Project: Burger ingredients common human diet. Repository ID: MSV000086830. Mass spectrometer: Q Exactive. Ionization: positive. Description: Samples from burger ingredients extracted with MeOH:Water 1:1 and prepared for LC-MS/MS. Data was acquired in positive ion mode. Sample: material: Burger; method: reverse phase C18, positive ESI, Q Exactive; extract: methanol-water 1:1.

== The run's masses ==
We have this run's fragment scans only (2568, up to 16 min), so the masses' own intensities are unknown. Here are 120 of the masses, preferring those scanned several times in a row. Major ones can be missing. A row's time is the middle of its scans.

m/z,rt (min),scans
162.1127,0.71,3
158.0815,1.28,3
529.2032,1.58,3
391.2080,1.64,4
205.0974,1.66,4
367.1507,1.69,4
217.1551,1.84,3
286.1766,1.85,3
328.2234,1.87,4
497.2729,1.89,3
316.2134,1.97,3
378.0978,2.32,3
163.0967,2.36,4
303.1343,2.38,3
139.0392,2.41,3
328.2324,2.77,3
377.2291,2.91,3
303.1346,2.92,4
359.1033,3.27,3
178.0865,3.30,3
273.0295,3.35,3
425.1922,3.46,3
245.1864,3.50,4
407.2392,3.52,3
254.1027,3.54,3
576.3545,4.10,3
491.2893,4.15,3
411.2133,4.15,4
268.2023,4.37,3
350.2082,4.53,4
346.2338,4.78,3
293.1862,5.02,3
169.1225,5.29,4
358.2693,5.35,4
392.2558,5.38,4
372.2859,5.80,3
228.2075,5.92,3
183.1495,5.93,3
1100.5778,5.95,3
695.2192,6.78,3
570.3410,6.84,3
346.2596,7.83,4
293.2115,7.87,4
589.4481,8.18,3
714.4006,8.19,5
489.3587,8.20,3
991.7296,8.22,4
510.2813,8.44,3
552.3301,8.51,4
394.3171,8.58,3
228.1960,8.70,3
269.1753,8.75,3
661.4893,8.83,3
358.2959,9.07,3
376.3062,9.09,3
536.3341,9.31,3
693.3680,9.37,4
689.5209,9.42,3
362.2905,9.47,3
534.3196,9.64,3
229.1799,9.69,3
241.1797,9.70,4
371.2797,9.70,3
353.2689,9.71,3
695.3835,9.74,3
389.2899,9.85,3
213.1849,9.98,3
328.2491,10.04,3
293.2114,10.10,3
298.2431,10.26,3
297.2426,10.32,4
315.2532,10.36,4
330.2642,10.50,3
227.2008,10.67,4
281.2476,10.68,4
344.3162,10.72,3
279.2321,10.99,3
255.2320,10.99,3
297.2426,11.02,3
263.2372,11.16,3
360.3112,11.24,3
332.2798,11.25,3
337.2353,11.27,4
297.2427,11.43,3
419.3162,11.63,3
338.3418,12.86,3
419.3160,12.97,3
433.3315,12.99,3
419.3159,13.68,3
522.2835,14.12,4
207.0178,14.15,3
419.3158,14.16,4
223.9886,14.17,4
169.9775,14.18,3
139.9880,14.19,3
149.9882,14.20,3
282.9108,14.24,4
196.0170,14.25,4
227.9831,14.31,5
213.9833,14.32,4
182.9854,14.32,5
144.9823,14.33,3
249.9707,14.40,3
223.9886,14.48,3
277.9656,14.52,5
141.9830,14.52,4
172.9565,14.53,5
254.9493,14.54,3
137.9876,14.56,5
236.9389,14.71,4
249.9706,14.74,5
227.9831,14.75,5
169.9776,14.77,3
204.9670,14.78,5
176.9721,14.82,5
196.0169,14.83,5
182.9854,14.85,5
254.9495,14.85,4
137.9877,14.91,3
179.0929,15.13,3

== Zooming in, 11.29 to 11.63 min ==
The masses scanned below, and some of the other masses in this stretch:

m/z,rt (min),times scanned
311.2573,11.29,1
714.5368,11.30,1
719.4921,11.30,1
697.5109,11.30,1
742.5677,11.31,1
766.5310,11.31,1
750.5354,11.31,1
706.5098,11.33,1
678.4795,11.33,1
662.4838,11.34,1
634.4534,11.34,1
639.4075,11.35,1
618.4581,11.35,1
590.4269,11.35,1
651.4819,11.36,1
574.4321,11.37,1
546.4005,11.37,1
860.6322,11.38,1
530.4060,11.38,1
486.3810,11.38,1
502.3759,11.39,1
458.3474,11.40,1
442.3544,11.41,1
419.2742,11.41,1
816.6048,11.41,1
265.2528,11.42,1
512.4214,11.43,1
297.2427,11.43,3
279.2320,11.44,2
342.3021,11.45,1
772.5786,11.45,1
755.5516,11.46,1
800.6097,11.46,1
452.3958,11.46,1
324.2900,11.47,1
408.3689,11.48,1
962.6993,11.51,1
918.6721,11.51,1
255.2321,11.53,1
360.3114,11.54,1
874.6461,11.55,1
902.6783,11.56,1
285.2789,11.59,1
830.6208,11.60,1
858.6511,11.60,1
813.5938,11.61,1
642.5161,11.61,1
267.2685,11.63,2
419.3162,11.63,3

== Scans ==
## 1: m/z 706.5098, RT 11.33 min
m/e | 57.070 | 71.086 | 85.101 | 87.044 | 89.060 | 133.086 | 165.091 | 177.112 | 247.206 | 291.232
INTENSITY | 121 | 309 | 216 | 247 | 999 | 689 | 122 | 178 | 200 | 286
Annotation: Tentatively CCCCCCCCCc1ccc(OCCOCCOCCOCCOCCOCCOCCOCCOCCOCCOCC)cc1 or a related isomer (C37H68O11, [M+NH4]+).
Structure candidates for C37H68O11 [M+NH4]+, most likely first:
- 0.23 CCCCCCCCCc1ccc(OCCOCCOCCOCCOCCOCCOCCOCCOCCOCCOCC)cc1
- 0.04 CCCCCCCCCCCc1ccc(OCCOCCOCCOCCOCCOCCOCCOCCOCCOCCO)cc1 (in silico)
- 0.73 other
Fragment ions:
- 57.070 C4H9+
- 71.086 C5H11+
- 85.101 C6H13+
- 87.044 C4H7O2+
- 165.091 C10H13O2+
- 247.206 C17H27O+
- 291.232 C19H31O2+

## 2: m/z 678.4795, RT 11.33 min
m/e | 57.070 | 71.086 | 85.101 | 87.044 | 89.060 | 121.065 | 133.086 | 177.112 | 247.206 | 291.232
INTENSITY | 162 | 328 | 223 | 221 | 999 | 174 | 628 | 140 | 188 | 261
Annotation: Tentatively CCCCCCCCCc1ccc(OCCOCCOCCOCCOCCOCCOCCOCCOCCOCCO)cc1 or a related isomer (C35H64O11, [M+NH4]+). Class: Phenol ethers.
Structure candidates for C35H64O11 [M+NH4]+, most likely first:
- 0.18 CCCCCCCCCc1ccc(OCCOCCOCCOCCOCCOCCOCCOCCOCCOCCO)cc1
- 0.14 CCCCCCC(C)(C)c1ccc(OCCOCCOCCOCCOCCOCCOCCOCCOCCOCCO)cc1
- 0.06 CC(C)CC(C)CC(C)c1ccc(OCCOCCOCCOCCOCCOCCOCCOCCOCCOCCO)cc1
- 0.62 other
Fragment ions:
- 57.070 C4H9+
- 71.086 C5H11+
- 85.101 C6H13+
- 87.044 C4H7O2+
- 89.060 C4H9O2+
- 121.065 C8H9O+
- 133.086 C6H13O3+
- 177.112 C8H17O4+
- 247.206 C17H27O+
- 291.232 C19H31O2+

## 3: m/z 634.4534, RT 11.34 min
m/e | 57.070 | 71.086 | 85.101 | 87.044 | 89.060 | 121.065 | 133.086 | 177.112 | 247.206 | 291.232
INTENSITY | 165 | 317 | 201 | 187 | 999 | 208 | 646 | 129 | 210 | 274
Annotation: Neutral formula C33H60O10 ([M+NH4]+); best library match Nonoxynol-9, SMILES CCCCCCCCCc1ccc(OCCOCCOCCOCCOCCOCCOCCOCCOCCO)cc1. Belongs to Benzenoids / Phenol ethers.
Fragment ions:
- 57.070 C4H9+
- 71.086 C5H11+
- 85.101 C6H13+
- 87.044 C4H7O2+
- 89.060 C4H9O2+
- 121.065 C8H9O+
- 133.086 C6H13O3+
- 177.112 C8H17O4+
- 247.206 C17H27O+
- 291.232 C19H31O2+

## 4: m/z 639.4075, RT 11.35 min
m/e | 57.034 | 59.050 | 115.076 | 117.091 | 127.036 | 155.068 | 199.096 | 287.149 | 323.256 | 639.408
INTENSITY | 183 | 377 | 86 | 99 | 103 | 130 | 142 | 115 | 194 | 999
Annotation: Elutes with scan 3, and together they fit one molecule, C33H60O10, as [M+NH4]+ there and [M+Na]+ here. [M+Na]+ of C33H60O10; best candidate, uncertain: Nonoxynol-9, CCCCCCCCCc1ccc(OCCOCCOCCOCCOCCOCCOCCOCCOCCO)cc1. This ion alone may not settle the call.
Fragment ions:
- 57.034 C3H5O+
- 59.050 C3H7O+
- 115.076 C6H11O2+
- 117.091 C6H13O2+
- 127.036 C4H8NaO3+
- 155.068 C6H12NaO3+
- 287.149 C14H23O6+
- 323.256 C18H36NaO3+
- 639.408 precursor

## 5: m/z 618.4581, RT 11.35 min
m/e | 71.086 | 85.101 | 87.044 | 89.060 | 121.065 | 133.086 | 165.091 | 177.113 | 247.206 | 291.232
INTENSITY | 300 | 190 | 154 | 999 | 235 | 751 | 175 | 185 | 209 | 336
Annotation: Tentative composition C33H64NO9+.
Fragment ions:
- 71.086 C5H11+
- 85.101 C6H13+
- 87.044 C4H7O2+
- 121.065 C8H9O+
- 165.091 C10H13O2+
- 247.206 C17H27O+
- 291.232 C19H31O2+

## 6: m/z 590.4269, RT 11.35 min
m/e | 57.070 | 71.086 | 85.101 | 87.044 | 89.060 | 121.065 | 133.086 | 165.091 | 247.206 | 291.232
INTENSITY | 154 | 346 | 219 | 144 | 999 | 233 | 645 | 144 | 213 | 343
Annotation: Tentatively CCCCCCCCCc1ccc(OCCOCCOCCOCCOCCOCCOCCOCCO)cc1 or a related isomer (C31H56O9, [M+NH4]+). Class: Phenol ethers.
Structure candidates for C31H56O9 [M+NH4]+, most likely first:
- 0.30 CCCCCCCCCc1ccc(OCCOCCOCCOCCOCCOCCOCCOCCO)cc1
- 0.20 CCCCCCC(C)(C)c1ccc(OCCOCCOCCOCCOCCOCCOCCOCCO)cc1
- 0.50 other
Fragment ions:
- 57.070 C4H9+
- 71.086 C5H11+
- 85.101 C6H13+
- 87.044 C4H7O2+
- 121.065 C8H9O+
- 165.091 C10H13O2+
- 247.206 C17H27O+
- 291.232 C19H31O2+

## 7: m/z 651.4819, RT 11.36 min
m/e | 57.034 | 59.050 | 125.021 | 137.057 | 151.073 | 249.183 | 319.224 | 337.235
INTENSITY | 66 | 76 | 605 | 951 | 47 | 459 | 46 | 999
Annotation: Tentative composition C36H68NaO8+. A better scan would help confirm this.
Fragment ions:
- 57.034 C3H5O+
- 59.050 C3H7O+
- 125.021 C4H6NaO3+
- 137.057 C6H10NaO2+
- 151.073 C7H12NaO2+
- 249.183 C14H26NaO2+
- 319.224 C18H32NaO3+
- 337.235 C18H34NaO4+

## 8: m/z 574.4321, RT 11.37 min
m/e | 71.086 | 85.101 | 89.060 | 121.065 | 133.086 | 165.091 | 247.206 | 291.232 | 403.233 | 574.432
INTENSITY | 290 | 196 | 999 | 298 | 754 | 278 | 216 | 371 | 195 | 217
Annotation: Tentatively CCCCCCCCCc1ccc(OCCOCCOCCOCCOCCOCCOCCOCC)cc1 or a related isomer (C31H56O8, [M+NH4]+).
Fragment ions:
- 71.086 C5H11+
- 85.101 C6H13+
- 121.065 C8H9O+
- 165.091 C10H13O2+
- 247.206 C17H27O+
- 291.232 C19H31O2+
- 403.233 C20H35O8+ loss of C11H25N
- 574.432 precursor

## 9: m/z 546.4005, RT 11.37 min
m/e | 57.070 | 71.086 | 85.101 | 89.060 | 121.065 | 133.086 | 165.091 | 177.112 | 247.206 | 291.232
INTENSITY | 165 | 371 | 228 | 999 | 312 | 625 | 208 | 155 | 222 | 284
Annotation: Tentatively CCCCCCCCCc1ccc(OCCOCCOCCOCCOCCOCCOCCO)cc1 or a related isomer (C29H52O8, [M+NH4]+).
Structure candidates for C29H52O8 [M+NH4]+, most likely first:
- 0.22 CCCCCCCCCc1ccc(OCCOCCOCCOCCOCCOCCOCCO)cc1
- 0.18 CCCCCCC(C)(C)c1ccc(OCCOCCOCCOCCOCCOCCOCCO)cc1
- 0.60 other
Fragment ions:
- 57.070 C4H9+
- 71.086 C5H11+
- 85.101 C6H13+
- 121.065 C8H9O+
- 165.091 C10H13O2+
- 247.206 C17H27O+
- 291.232 C19H31O2+

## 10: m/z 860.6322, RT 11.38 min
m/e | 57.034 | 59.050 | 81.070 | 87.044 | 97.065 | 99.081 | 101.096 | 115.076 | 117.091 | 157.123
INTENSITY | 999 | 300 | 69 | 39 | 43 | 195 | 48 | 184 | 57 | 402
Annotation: Fragments with one fitting formula: 157.123 C9H17O2+, 117.091 C6H13O2+, 115.076 C6H11O2+, 99.081 C6H11O+, 81.070 C6H9+, 59.050 C3H7O+, 57.034 C3H5O+. No confident formula. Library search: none.

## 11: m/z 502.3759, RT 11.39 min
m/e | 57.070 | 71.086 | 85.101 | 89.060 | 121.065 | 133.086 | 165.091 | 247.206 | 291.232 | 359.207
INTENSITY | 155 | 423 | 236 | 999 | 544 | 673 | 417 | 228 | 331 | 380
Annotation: Tentatively CCCCCCCCCc1ccc(OCCOCCOCCOCCOCCOCCO)cc1 or a related isomer (C27H48O7, [M+NH4]+).
Structure candidates for C27H48O7 [M+NH4]+, most likely first:
- 0.19 CCCCCCCCCc1ccc(OCCOCCOCCOCCOCCOCCO)cc1
- 0.06 CCCCCCC(C)(C)c1ccc(OCCOCCOCCOCCOCCOCCO)cc1
- 0.03 CCCCCCCCCc1ccccc1OCCOCCOCCOCCOCCOCCO
- 0.72 other
Fragment ions:
- 57.070 C4H9+
- 71.086 C5H11+
- 85.101 C6H13+
- 121.065 C8H9O+
- 165.091 C10H13O2+
- 247.206 C17H27O+
- 359.207 C18H31O7+ loss of C9H21N

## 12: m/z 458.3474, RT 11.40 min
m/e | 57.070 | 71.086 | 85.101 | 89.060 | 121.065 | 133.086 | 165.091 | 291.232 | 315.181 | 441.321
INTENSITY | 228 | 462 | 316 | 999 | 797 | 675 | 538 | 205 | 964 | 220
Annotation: C25H48NO6+; most likely C25H44O6 as [M+NH4]+. No structure assigned. Class: Benzene and substituted derivatives.
Structure candidates for C25H44O6 [M+NH4]+, most likely first:
- 0.28 CCCCCCC(C)(C)c1ccc(OCCOCCOCCOCCOCCO)cc1
- 0.14 CCCCCCCCCc1ccc(OCCOCCOCCOCCOCCO)cc1
- 0.58 other
Fragment ions:
- 57.070 C4H9+
- 71.086 C5H11+
- 85.101 C6H13+
- 121.065 C8H9O+
- 165.091 C10H13O2+
- 315.181 C16H27O6+ loss of C9H21N
- 441.321 C25H45O6+ loss of NH3

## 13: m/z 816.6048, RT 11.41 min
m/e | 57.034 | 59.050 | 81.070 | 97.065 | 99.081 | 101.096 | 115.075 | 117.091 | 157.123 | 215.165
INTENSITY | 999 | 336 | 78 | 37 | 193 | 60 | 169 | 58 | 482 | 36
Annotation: Tentative composition C41H86NO14+.
Fragment ions:
- 57.034 C3H5O+
- 59.050 C3H7O+
- 81.070 C6H9+
- 99.081 C6H11O+
- 101.096 C6H13O+
- 115.075 C6H11O2+
- 117.091 C6H13O2+
- 157.123 C9H17O2+

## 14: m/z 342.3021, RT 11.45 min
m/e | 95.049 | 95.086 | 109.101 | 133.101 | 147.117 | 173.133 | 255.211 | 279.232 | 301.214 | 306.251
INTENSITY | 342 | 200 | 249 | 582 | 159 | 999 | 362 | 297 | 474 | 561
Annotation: Tentative composition C20H40NO3+. A better scan would help confirm this.
Fragment ions:
- 95.049 C6H7O+
- 95.086 C7H11+
- 109.101 C8H13+
- 133.101 C10H13+
- 147.117 C11H15+
- 173.133 C13H17+
- 279.232 C18H31O2+

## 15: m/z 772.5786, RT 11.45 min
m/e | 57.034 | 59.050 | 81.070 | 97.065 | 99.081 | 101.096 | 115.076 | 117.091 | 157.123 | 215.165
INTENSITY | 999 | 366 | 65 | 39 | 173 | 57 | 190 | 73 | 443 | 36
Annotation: C39H82NO13+; most likely C39H78O13 as [M+NH4]+. No structure assigned.
Structure candidates for C39H78O13 [M+NH4]+, most likely first:
- 0.13 C=CCOCC(C)OCC(C)OCC(C)OCC(C)OCC(C)OCC(C)OCC(C)OCC(C)OCC(C)OCC(C)OCC(C)OCC(C)O (in silico)
- 0.06 C=CCOC(C)COC(C)COC(C)COC(C)COC(C)COC(C)COC(C)COC(C)COC(C)COC(C)COC(C)COC(C)CO (in silico)
- 0.81 other
Fragment ions:
- 57.034 C3H5O+
- 59.050 C3H7O+
- 81.070 C6H9+
- 99.081 C6H11O+
- 101.096 C6H13O+
- 115.076 C6H11O2+
- 117.091 C6H13O2+
- 157.123 C9H17O2+

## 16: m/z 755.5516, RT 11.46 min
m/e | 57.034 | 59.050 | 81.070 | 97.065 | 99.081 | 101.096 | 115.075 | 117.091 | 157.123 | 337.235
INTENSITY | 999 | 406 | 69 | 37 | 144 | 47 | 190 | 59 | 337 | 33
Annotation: Comes out with scan 15, and the two masses fit one molecule, C39H78O13, as [M+NH4]+ there and [M+H]+ here. That would make the ion C39H79O13+.
Fragment ions:
- 57.034 C3H5O+
- 59.050 C3H7O+
- 81.070 C6H9+
- 99.081 C6H11O+
- 101.096 C6H13O+
- 115.075 C6H11O2+
- 117.091 C6H13O2+
- 157.123 C9H17O2+

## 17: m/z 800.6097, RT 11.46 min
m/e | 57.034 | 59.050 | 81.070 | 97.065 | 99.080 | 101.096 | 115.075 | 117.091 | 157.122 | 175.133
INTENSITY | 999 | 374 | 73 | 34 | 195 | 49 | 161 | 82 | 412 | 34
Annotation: Tentative composition C41H86NO13+.
Fragment ions:
- 57.034 C3H5O+
- 59.050 C3H7O+
- 81.070 C6H9+
- 99.080 C6H11O+
- 101.096 C6H13O+
- 115.075 C6H11O2+
- 117.091 C6H13O2+
- 157.122 C9H17O2+

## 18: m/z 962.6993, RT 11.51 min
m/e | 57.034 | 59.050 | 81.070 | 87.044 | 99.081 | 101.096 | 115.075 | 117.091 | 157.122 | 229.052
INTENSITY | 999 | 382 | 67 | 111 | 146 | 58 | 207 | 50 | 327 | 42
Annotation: Fragments with one fitting formula: 157.122 C9H17O2+, 117.091 C6H13O2+, 115.075 C6H11O2+, 101.096 C6H13O+, 99.081 C6H11O+, 87.044 C4H7O2+, 81.070 C6H9+, 59.050 C3H7O+, 57.034 C3H5O+. No confident formula. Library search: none.

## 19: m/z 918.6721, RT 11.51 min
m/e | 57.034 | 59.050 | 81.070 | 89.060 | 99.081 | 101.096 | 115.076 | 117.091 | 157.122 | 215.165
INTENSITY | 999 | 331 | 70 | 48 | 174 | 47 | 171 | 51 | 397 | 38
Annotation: Fragments with one fitting formula: 157.122 C9H17O2+, 117.091 C6H13O2+, 115.076 C6H11O2+, 99.081 C6H11O+, 81.070 C6H9+, 59.050 C3H7O+, 57.034 C3H5O+. No confident formula. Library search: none.

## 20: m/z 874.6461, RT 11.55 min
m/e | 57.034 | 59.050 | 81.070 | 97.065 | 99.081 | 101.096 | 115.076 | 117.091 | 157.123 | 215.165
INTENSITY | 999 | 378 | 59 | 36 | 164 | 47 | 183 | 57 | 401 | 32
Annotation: Fragments with one fitting formula: 157.123 C9H17O2+, 117.091 C6H13O2+, 115.076 C6H11O2+, 99.081 C6H11O+, 81.070 C6H9+, 59.050 C3H7O+, 57.034 C3H5O+. No confident formula. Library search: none.

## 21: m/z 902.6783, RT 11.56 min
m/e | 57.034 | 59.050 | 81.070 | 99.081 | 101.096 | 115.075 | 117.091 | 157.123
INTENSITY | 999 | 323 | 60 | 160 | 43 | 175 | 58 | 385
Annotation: Fragments with one fitting formula: 157.123 C9H17O2+, 117.091 C6H13O2+, 115.075 C6H11O2+, 99.081 C6H11O+, 81.070 C6H9+, 59.050 C3H7O+, 57.034 C3H5O+. No confident formula. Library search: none.

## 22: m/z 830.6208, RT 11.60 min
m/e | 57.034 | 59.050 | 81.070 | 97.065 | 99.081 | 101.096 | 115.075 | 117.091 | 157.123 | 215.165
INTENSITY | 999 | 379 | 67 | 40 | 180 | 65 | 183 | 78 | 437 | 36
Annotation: Tentative composition C42H88NO14+.
Structure candidates for C42H84O14 [M+NH4]+, most likely first:
- 0.08 C=CCOCC(C)OCC(C)OCC(C)OCC(C)OCC(C)OCC(C)OCC(C)OCC(C)OCC(C)OCC(C)OCC(C)OCC(C)OCC(C)O (in silico)
- 0.05 C=CCOC(C)COC(C)COC(C)COC(C)COC(C)COC(C)COC(C)COC(C)COC(C)COC(C)COC(C)COC(C)COC(C)CO (in silico)
- 0.87 other
Fragment ions:
- 57.034 C3H5O+
- 59.050 C3H7O+
- 81.070 C6H9+
- 99.081 C6H11O+
- 101.096 C6H13O+
- 115.075 C6H11O2+
- 117.091 C6H13O2+
- 157.123 C9H17O2+

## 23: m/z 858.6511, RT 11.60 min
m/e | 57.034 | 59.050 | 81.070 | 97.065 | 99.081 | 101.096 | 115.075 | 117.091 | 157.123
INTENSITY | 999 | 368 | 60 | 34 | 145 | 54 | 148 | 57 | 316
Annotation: Tentative composition C44H92NO14+.
Structure candidates for C44H88O14 [M+NH4]+, most likely first:
- 0.16 C=CCOC(C)COC(C)COC(C)COC(C)COC(C)COC(C)COC(C)COC(C)COC(C)COC(C)COC(C)COC(C)COC(C)COCC (in silico)
- 0.84 other
Fragment ions:
- 57.034 C3H5O+
- 59.050 C3H7O+
- 81.070 C6H9+
- 99.081 C6H11O+
- 101.096 C6H13O+
- 115.075 C6H11O2+
- 117.091 C6H13O2+
- 157.123 C9H17O2+

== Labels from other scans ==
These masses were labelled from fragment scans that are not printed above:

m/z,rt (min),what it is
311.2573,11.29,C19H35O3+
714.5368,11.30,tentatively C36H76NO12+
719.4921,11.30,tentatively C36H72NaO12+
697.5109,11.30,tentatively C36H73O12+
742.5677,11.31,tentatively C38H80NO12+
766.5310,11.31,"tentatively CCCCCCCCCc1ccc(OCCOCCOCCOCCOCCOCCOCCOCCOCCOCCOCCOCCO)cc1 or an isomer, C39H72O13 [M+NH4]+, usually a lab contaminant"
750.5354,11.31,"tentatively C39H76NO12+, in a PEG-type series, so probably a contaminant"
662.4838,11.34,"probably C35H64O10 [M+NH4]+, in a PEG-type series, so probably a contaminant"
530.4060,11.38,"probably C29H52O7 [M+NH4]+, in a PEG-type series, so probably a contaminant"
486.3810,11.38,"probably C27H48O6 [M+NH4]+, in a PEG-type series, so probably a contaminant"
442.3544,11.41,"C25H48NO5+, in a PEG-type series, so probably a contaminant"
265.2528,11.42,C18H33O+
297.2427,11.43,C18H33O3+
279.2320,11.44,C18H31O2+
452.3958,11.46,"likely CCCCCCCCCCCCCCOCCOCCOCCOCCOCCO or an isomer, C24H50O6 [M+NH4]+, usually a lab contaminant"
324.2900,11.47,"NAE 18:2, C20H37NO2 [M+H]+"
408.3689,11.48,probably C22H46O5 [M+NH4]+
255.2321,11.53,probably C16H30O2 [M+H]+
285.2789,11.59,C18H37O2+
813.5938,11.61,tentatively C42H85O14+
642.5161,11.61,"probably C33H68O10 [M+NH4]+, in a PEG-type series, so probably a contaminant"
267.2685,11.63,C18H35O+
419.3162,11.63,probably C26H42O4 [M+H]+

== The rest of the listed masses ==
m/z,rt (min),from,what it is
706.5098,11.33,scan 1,"tentatively CCCCCCCCCc1ccc(OCCOCCOCCOCCOCCOCCOCCOCCOCCOCCOCC)cc1 or an isomer, C37H68O11 [M+NH4]+, usually a lab contaminant"
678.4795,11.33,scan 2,"tentatively CCCCCCCCCc1ccc(OCCOCCOCCOCCOCCOCCOCCOCCOCCOCCO)cc1 or an isomer, C35H64O11 [M+NH4]+, usually a lab contaminant"
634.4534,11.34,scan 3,"putatively Nonoxynol-9, C33H60O10 [M+NH4]+, usually a lab contaminant"
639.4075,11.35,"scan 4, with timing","probably [M+Na]+ of the molecule that gives 634.4534 (putatively Nonoxynol-9), usually a lab contaminant"
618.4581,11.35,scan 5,"tentatively C33H64NO9+, in a PEG-type series, so probably a contaminant"
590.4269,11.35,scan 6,"tentatively CCCCCCCCCc1ccc(OCCOCCOCCOCCOCCOCCOCCOCCO)cc1 or an isomer, C31H56O9 [M+NH4]+, usually a lab contaminant"
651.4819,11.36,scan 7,tentatively C36H68NaO8+
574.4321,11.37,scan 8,"tentatively CCCCCCCCCc1ccc(OCCOCCOCCOCCOCCOCCOCCOCC)cc1 or an isomer, C31H56O8 [M+NH4]+, usually a lab contaminant"
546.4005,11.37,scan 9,"tentatively CCCCCCCCCc1ccc(OCCOCCOCCOCCOCCOCCOCCO)cc1 or an isomer, C29H52O8 [M+NH4]+, usually a lab contaminant"
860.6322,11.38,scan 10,no label
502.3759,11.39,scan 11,"tentatively CCCCCCCCCc1ccc(OCCOCCOCCOCCOCCOCCO)cc1 or an isomer, C27H48O7 [M+NH4]+, usually a lab contaminant"
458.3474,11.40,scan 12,probably C25H44O6 [M+NH4]+
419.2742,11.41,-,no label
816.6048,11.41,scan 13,tentatively C41H86NO14+
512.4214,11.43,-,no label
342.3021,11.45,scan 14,tentatively C20H40NO3+
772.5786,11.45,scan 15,probably C39H78O13 [M+NH4]+
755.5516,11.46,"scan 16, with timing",probably [M+H]+ of the molecule that gives 772.5786 (C39H78O13)
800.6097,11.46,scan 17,tentatively C41H86NO13+
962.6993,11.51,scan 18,no label
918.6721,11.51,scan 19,no label
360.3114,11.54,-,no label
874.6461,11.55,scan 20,no label
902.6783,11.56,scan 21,no label
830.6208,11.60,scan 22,tentatively C42H88NO14+
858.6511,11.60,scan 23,tentatively C44H92NO14+

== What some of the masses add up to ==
- At 11.34 min, 2 masses probably come from one molecule, putatively Nonoxynol-9 (C33H60O10), usually a lab contaminant: 634.4534 [M+NH4]+ and 639.4075 [M+Na]+.
- At 11.45 min, 2 masses probably come from one molecule, C39H78O13: 772.5786 [M+NH4]+ and 755.5516 [M+H]+.